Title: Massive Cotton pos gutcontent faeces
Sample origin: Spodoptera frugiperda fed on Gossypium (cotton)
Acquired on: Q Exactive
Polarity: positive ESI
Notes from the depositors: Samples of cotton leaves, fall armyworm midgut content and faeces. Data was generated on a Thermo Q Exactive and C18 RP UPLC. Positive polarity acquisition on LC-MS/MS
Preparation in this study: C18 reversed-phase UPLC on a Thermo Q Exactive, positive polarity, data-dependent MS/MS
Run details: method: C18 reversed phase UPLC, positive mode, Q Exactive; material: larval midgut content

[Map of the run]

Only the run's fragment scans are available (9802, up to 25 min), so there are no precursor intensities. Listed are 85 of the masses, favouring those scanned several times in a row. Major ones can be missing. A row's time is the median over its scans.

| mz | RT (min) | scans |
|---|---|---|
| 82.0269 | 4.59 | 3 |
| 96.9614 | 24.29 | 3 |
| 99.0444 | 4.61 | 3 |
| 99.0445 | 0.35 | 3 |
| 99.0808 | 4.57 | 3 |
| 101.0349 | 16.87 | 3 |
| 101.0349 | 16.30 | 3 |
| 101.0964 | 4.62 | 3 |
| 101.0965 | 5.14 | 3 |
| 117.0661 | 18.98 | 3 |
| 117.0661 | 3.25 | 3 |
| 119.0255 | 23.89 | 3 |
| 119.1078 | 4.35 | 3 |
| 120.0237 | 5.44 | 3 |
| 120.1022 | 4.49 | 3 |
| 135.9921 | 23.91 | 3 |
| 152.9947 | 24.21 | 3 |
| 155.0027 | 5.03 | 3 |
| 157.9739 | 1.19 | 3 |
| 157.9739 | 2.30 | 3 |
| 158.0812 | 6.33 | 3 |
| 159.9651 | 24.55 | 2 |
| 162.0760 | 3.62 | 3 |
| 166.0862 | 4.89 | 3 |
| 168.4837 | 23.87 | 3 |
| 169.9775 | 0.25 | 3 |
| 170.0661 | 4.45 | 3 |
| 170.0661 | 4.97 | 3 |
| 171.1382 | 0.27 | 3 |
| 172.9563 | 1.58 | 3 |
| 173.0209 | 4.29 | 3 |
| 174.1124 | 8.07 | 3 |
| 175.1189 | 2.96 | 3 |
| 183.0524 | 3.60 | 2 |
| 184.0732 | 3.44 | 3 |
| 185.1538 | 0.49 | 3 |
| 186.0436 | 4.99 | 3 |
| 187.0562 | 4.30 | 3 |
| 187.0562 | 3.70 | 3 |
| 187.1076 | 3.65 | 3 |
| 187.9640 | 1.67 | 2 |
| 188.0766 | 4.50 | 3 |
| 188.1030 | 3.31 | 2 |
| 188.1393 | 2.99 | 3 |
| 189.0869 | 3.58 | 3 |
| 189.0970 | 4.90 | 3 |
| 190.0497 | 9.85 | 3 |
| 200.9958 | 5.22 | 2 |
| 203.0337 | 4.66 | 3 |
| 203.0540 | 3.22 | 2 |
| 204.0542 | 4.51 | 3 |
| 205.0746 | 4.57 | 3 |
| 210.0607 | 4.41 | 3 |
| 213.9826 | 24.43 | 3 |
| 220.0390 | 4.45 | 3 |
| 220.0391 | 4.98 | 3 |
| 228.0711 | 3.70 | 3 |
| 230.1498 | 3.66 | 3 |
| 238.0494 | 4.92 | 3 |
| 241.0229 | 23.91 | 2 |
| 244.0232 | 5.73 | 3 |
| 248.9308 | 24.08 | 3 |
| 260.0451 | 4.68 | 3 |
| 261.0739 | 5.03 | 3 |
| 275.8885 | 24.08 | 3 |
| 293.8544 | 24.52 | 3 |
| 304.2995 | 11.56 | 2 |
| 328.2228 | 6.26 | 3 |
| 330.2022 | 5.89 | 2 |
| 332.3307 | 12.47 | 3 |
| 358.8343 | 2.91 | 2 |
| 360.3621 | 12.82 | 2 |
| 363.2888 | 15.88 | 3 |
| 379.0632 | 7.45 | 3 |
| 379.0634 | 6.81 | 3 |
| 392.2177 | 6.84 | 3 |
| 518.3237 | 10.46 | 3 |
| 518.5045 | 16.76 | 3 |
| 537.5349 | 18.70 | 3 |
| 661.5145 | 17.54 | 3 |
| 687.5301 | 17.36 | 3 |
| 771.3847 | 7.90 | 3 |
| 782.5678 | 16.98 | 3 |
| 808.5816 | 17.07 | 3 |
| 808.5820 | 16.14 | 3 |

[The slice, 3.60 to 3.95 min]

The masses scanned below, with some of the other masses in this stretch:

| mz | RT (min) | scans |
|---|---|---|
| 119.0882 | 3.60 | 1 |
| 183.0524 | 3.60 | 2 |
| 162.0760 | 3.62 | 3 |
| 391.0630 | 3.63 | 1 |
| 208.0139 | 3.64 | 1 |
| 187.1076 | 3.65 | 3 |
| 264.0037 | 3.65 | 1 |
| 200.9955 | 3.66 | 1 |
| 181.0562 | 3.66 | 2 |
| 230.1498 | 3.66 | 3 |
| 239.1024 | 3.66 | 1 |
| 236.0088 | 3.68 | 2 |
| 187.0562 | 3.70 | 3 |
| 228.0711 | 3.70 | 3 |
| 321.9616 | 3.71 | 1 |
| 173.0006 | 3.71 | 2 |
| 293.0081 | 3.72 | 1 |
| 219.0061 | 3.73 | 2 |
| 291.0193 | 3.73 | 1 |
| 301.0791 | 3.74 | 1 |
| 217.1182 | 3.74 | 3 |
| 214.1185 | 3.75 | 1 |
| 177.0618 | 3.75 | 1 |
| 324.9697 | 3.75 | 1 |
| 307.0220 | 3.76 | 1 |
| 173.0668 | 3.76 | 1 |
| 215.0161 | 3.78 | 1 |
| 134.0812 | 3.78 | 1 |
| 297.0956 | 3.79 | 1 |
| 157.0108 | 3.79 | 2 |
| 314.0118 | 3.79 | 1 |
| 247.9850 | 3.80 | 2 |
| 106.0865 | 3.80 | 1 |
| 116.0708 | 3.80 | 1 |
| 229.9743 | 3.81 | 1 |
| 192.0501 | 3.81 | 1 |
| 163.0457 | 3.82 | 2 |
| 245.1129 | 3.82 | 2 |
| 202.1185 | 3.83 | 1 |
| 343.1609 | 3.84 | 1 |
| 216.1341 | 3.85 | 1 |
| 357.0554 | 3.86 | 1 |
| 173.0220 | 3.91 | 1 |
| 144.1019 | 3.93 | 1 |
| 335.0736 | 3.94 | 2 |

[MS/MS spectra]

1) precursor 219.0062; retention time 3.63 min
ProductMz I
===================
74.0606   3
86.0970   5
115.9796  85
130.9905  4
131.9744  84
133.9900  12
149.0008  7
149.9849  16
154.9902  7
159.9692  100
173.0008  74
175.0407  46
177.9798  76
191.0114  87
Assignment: Reads as inorganic or metal-containing ion. Confidence 0.80.

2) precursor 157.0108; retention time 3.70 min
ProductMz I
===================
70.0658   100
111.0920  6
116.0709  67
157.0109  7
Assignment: Not annotated.

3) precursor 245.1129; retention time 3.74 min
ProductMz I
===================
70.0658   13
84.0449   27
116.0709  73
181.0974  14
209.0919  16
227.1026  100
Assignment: Tentatively Glu-Pro, NC(CCC(=O)O)C(=O)N1CCCC1C(=O)O or a related isomer (C10H16N2O5, [M+H]+). Confidence 0.55.
Peak assignments: 70.0658 C4H8N+ (C6H9NO5 lost); 84.0449 C4H6NO+ (C6H11NO4 lost); 116.0709 C5H10NO2+ (C5H7NO3 lost); 181.0974 C9H13N2O2+ (CH2O2 + H2O lost); 209.0919 C10H13N2O3+ (2 H2O lost); 227.1026 C10H15N2O4+ (H2O lost)

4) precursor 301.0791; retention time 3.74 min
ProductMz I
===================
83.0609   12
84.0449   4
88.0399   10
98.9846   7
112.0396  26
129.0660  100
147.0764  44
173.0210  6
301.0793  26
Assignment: Composition C8H18N2O8P+; not identified further. This ion alone may not settle the call. Confidence 0.96.
Peak assignments: 83.0609 C4H7N2+; 88.0399 C3H6NO2+; 98.9846 H4O4P+; 112.0396 C5H6NO2+; 129.0660 C5H9N2O2+ (C3H9O6P lost); 147.0764 C5H11N2O3+ (C3H7O5P lost); 173.0210 C3H10O6P+ (C5H8N2O2 lost); 301.0793 C8H18N2O8P+ precursor

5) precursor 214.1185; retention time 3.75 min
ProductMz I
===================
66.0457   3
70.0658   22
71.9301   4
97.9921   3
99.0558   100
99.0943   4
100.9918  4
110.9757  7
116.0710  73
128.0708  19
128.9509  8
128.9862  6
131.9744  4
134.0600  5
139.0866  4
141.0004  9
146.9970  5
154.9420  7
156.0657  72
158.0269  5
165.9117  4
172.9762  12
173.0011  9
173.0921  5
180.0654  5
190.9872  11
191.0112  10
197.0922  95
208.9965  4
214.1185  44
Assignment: C9H16N3O3+; most likely C9H15N3O3 as [M+H]+. No structure assigned. Confidence 0.96. Likely class: Carboxylic acids and derivatives.
Peak assignments: 70.0658 C4H8N+ (C5H8N2O3 lost); 99.0558 C4H7N2O+ (C5H9NO2 lost); 116.0710 C5H10NO2+ (C4H6N2O lost); 128.0708 C6H10NO2+ (C3H6N2O lost); 134.0600 C8H8NO+; 139.0866 C7H11N2O+ (C2H5NO2 lost); 156.0657 C7H10NO3+ (C2H6N2 lost); 173.0921 C7H13N2O3+ (C2H3N lost); 197.0922 C9H13N2O3+ (NH3 lost); 214.1185 C9H16N3O3+ precursor

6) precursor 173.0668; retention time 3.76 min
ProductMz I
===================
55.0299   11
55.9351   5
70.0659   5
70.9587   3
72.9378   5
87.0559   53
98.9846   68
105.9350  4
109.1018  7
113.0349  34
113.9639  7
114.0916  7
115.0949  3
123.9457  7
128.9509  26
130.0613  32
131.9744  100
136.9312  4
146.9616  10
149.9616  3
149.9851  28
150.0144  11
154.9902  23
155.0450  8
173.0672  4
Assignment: C5H9N4O3+; most likely C5H8N4O3 as [M+H]+. No structure assigned. Some main peaks are unassigned, so the spectrum may be mixed.

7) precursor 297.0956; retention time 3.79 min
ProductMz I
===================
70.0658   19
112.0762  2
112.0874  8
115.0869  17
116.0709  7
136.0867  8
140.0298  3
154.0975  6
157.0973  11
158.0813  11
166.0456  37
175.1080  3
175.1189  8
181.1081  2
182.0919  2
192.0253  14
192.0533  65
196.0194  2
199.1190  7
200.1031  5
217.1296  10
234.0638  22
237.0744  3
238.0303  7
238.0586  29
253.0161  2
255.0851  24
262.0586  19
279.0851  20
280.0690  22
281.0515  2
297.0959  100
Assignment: C8H18N4O6P+; most likely C8H17N4O6P as [M+H]+. No structure assigned. Confidence 0.98.
Peak assignments: 70.0658 C4H8N+; 112.0874 C5H10N3+ (C3H8NO6P lost); 115.0869 C5H11N2O+ (C3H7N2O5P lost); 116.0709 C5H10NO2+ (C3H8N3O4P lost); 136.0867 C7H10N3+; 154.0975 C7H12N3O+ (CH6NO5P lost); 157.0973 C7H13N2O2+ (CH5N2O4P lost); 158.0813 C7H12NO3+ (CH6N3O3P lost); 175.1080 C7H15N2O3+ (CH3N2O3P lost); 175.1189 C6H15N4O2+ (C2H3O4P lost); 192.0533 C5H11N3O3P+ (C3H7NO3 lost); 199.1190 C8H15N4O2+ (H3PO4 lost); 200.1031 C8H14N3O3+ (H4NO3P lost); 217.1296 C8H17N4O3+ (HPO3 lost); 234.0638 C7H13N3O4P+ (CH5NO2 lost); 237.0744 C6H14N4O4P+ (C2H4O2 lost); 238.0586 C6H13N3O5P+ (C2H5NO lost); 255.0851 C6H16N4O5P+ (C2H2O lost); 262.0586 C8H13N3O5P+ (H2O + NH3 lost); 279.0851 C8H16N4O5P+ (H2O lost); 297.0959 C8H18N4O6P+ precursor
Possible structures for C8H17N4O6P [M+H]+ (probability): CC(=O)NC(CCCN=C(N)NP(=O)(O)O)C(=O)O (in silico) (0.20); something else (0.80)

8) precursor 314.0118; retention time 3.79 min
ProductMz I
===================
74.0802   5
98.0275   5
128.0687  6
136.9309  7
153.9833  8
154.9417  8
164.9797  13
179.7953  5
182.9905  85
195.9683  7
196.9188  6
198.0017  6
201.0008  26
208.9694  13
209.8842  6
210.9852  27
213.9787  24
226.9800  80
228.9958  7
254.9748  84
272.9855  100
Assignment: Reads as inorganic or metal-containing ion. Confidence 0.65.

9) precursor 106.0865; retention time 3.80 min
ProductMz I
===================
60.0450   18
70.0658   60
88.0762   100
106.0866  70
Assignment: Composition C4H12NO2+; not identified further. Confidence 1.00. Likely class: Organonitrogen compounds. Possibly formed in the source.
Peak assignments: 60.0450 C2H6NO+ (C2H6O lost); 70.0658 C4H8N+ (2 H2O lost); 88.0762 C4H10NO+ (H2O lost); 106.0866 C4H12NO2+ precursor

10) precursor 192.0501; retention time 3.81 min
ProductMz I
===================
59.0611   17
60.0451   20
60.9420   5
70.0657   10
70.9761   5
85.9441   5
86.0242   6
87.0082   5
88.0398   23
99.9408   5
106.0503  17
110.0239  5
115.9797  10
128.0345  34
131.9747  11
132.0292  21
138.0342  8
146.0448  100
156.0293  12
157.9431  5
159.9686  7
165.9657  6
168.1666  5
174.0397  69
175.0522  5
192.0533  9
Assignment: Composition C6H10NO6+; not identified further. Confidence 1.00.
Peak assignments: 60.0451 C2H6NO+ (C4H4O5 lost); 70.0657 C4H8N+ (C2H2O6 lost); 86.0242 C3H4NO2+ (C3H6O4 lost); 87.0082 C3H3O3+ (C3H7NO3 lost); 88.0398 C3H6NO2+ (C3H4O4 lost); 106.0503 C3H8NO3+ (C3H2O3 lost); 110.0239 C5H4NO2+; 128.0345 C5H6NO3+ (CH2O2 + H2O lost); 132.0292 C4H6NO4+ (C2H4O2 lost); 146.0448 C5H8NO4+ (CH2O2 lost); 156.0293 C6H6NO4+ (2 H2O lost); 174.0397 C6H8NO5+ (H2O lost)

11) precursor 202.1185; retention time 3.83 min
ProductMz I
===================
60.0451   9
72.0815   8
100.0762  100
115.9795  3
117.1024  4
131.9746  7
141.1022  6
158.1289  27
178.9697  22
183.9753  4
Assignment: Composition C8H16N3O3+; not identified further. Confidence 0.95.
Peak assignments: 60.0451 C2H6NO+ (C6H10N2O2 lost); 72.0815 C4H10N+ (C4H6N2O3 lost); 100.0762 C5H10NO+ (C3H6N2O2 lost); 141.1022 C7H13N2O+ (CH3NO2 lost); 158.1289 C7H16N3O+ (CO2 lost)

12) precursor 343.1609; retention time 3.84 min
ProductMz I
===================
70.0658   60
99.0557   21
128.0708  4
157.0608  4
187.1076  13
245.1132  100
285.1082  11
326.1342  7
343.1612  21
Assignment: C14H23N4O6+; most likely C14H22N4O6 as [M+H]+. No structure assigned. Confidence 0.87.
Peak assignments: 70.0658 C4H8N+; 99.0557 C4H7N2O+; 157.0608 C6H9N2O3+ (C8H14N2O3 lost); 187.1076 C8H15N2O3+ (C6H8N2O3 lost); 245.1132 C10H17N2O5+ (C4H6N2O lost); 285.1082 C12H17N2O6+ (C2H6N2 lost); 343.1612 C14H23N4O6+ precursor

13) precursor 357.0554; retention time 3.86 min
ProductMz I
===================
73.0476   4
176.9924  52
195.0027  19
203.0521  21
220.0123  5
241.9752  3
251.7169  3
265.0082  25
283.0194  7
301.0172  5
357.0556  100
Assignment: C9H19NaO11P+; most likely C9H19O11P as [M+Na]+. No structure assigned. Confidence 0.97.
Peak assignments: 176.9924 C3H7NaO5P+ (C6H12O6 lost); 195.0027 C3H9NaO6P+ (C6H10O5 lost); 265.0082 C6H11NaO8P+ (C3H8O3 lost); 283.0194 C6H13NaO9P+ (C3H6O2 lost); 357.0556 C9H19NaO11P+ precursor
Possible structures for C9H19O11P [M+Na]+ (probability): Glycerylphosphoinositol, O=P(O)(OCC(O)CO)OC1C(O)C(O)C(O)C(O)C1O (0.38); O=P(O)(OC(CO)CO)OC1C(O)C(O)C(O)C(O)C1O (in silico) (0.05); O=P(O)(OCC(O)CO)OC1OC(CO)C(O)C(O)C1O (0.04); something else (0.53)

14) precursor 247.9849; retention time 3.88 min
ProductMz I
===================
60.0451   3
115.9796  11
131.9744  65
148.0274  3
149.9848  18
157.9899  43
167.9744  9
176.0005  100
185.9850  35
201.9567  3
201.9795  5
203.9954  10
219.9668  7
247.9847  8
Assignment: Likely iron adduct ion: FeC6H10NO6+. Confidence 0.85.

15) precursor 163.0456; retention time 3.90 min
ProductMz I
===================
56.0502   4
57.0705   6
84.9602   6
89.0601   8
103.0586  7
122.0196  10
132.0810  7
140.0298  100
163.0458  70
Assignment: Unassigned.

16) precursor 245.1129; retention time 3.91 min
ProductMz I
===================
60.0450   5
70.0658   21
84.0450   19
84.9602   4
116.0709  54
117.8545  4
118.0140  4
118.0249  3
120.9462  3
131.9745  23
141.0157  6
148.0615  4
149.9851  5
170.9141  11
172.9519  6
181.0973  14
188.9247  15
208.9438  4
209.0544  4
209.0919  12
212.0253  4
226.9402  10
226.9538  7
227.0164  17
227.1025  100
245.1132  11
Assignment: C10H17N2O5+; most likely C10H16N2O5 as [M+H]+. No structure assigned. Confidence 0.98. Likely class: Carboxylic acids and derivatives.
Peak assignments: 60.0450 C2H6NO+ (C8H11NO4 lost); 70.0658 C4H8N+ (C6H9NO5 lost); 84.0450 C4H6NO+ (C6H11NO4 lost); 116.0709 C5H10NO2+ (C5H7NO3 lost); 181.0973 C9H13N2O2+ (CH2O2 + H2O lost); 209.0919 C10H13N2O3+ (2 H2O lost); 227.1025 C10H15N2O4+ (H2O lost); 245.1132 C10H17N2O5+ precursor
Possible structures for C10H16N2O5 [M+H]+ (probability): Glu-Pro, NC(CCC(=O)O)C(=O)N1CCCC1C(=O)O (0.48); NC(CCC(=O)O)C(=O)N1CC(O)CC1C=O (0.04); something else (0.48)

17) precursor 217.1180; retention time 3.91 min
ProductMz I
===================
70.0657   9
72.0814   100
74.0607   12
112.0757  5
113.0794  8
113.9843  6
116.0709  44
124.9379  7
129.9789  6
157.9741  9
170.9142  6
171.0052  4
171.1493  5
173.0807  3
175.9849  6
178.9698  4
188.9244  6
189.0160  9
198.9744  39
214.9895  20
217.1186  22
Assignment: C9H17N2O4+; most likely C9H16N2O4 as [M+H]+. No structure assigned. Confidence 0.88.
Peak assignments: 70.0657 C4H8N+ (C5H9NO4 lost); 72.0814 C4H10N+ (C5H7NO4 lost); 74.0607 C3H8NO+ (C6H9NO3 lost); 112.0757 C6H10NO+ (C3H7NO3 lost); 116.0709 C5H10NO2+ (C4H7NO2 lost); 217.1186 C9H17N2O4+ precursor
Possible structures for C9H16N2O4 [M+H]+ (probability): H-thr-pro-oh, CC(O)C(N)C(=O)N1CCCC1C(=O)O (0.11); something else (0.89)

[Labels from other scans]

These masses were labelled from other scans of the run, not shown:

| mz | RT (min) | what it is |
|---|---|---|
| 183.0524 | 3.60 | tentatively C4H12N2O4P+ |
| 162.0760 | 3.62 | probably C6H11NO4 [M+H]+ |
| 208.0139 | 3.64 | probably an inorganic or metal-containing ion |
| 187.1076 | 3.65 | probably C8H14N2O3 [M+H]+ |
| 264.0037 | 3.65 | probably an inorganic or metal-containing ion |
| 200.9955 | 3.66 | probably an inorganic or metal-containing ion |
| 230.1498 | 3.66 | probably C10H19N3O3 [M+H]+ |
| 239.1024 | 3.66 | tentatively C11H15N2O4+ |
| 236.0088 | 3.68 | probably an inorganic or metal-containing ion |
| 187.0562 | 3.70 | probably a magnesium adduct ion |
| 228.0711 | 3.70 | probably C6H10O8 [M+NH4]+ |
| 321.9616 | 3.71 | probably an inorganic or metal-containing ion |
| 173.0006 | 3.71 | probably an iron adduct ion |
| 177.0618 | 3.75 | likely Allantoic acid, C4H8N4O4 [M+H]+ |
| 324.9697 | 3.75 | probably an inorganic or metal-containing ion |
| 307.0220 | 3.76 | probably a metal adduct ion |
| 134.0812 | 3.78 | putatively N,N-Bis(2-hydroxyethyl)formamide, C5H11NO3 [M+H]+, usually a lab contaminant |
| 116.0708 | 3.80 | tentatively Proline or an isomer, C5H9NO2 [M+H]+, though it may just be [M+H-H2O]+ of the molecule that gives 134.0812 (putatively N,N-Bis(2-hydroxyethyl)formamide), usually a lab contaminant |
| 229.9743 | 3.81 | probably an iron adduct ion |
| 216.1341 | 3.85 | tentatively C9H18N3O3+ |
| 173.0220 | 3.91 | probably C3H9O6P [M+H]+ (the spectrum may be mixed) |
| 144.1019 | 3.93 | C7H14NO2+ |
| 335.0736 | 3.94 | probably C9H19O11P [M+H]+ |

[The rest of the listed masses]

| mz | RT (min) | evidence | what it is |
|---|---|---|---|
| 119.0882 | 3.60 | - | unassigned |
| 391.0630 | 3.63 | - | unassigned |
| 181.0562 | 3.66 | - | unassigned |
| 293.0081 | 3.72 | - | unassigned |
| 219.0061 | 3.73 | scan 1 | probably an inorganic or metal-containing ion |
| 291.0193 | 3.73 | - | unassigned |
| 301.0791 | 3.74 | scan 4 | probably C8H18N2O8P+ |
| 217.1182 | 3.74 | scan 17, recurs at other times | probably C9H16N2O4 [M+H]+ (perhaps background, or a peak's tail) |
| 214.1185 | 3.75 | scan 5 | probably C9H15N3O3 [M+H]+ |
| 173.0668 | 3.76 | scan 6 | probably C5H8N4O3 [M+H]+ (the spectrum may be mixed) |
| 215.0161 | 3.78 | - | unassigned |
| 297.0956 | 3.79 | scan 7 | probably C8H17N4O6P [M+H]+ |
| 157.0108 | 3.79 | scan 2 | unassigned |
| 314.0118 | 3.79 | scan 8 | probably an inorganic or metal-containing ion |
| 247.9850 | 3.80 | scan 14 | probably an iron adduct ion |
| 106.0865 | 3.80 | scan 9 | C4H12NO2+ |
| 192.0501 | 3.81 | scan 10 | C6H10NO6+ |
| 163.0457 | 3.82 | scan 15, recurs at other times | unassigned (perhaps background, or a peak's tail) |
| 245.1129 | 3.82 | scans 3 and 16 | tentatively Glu-Pro or an isomer, C10H16N2O5 [M+H]+ |
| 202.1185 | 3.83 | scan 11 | C8H16N3O3+ |
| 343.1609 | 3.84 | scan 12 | probably C14H22N4O6 [M+H]+ |
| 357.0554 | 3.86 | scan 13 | probably C9H19O11P [M+Na]+ |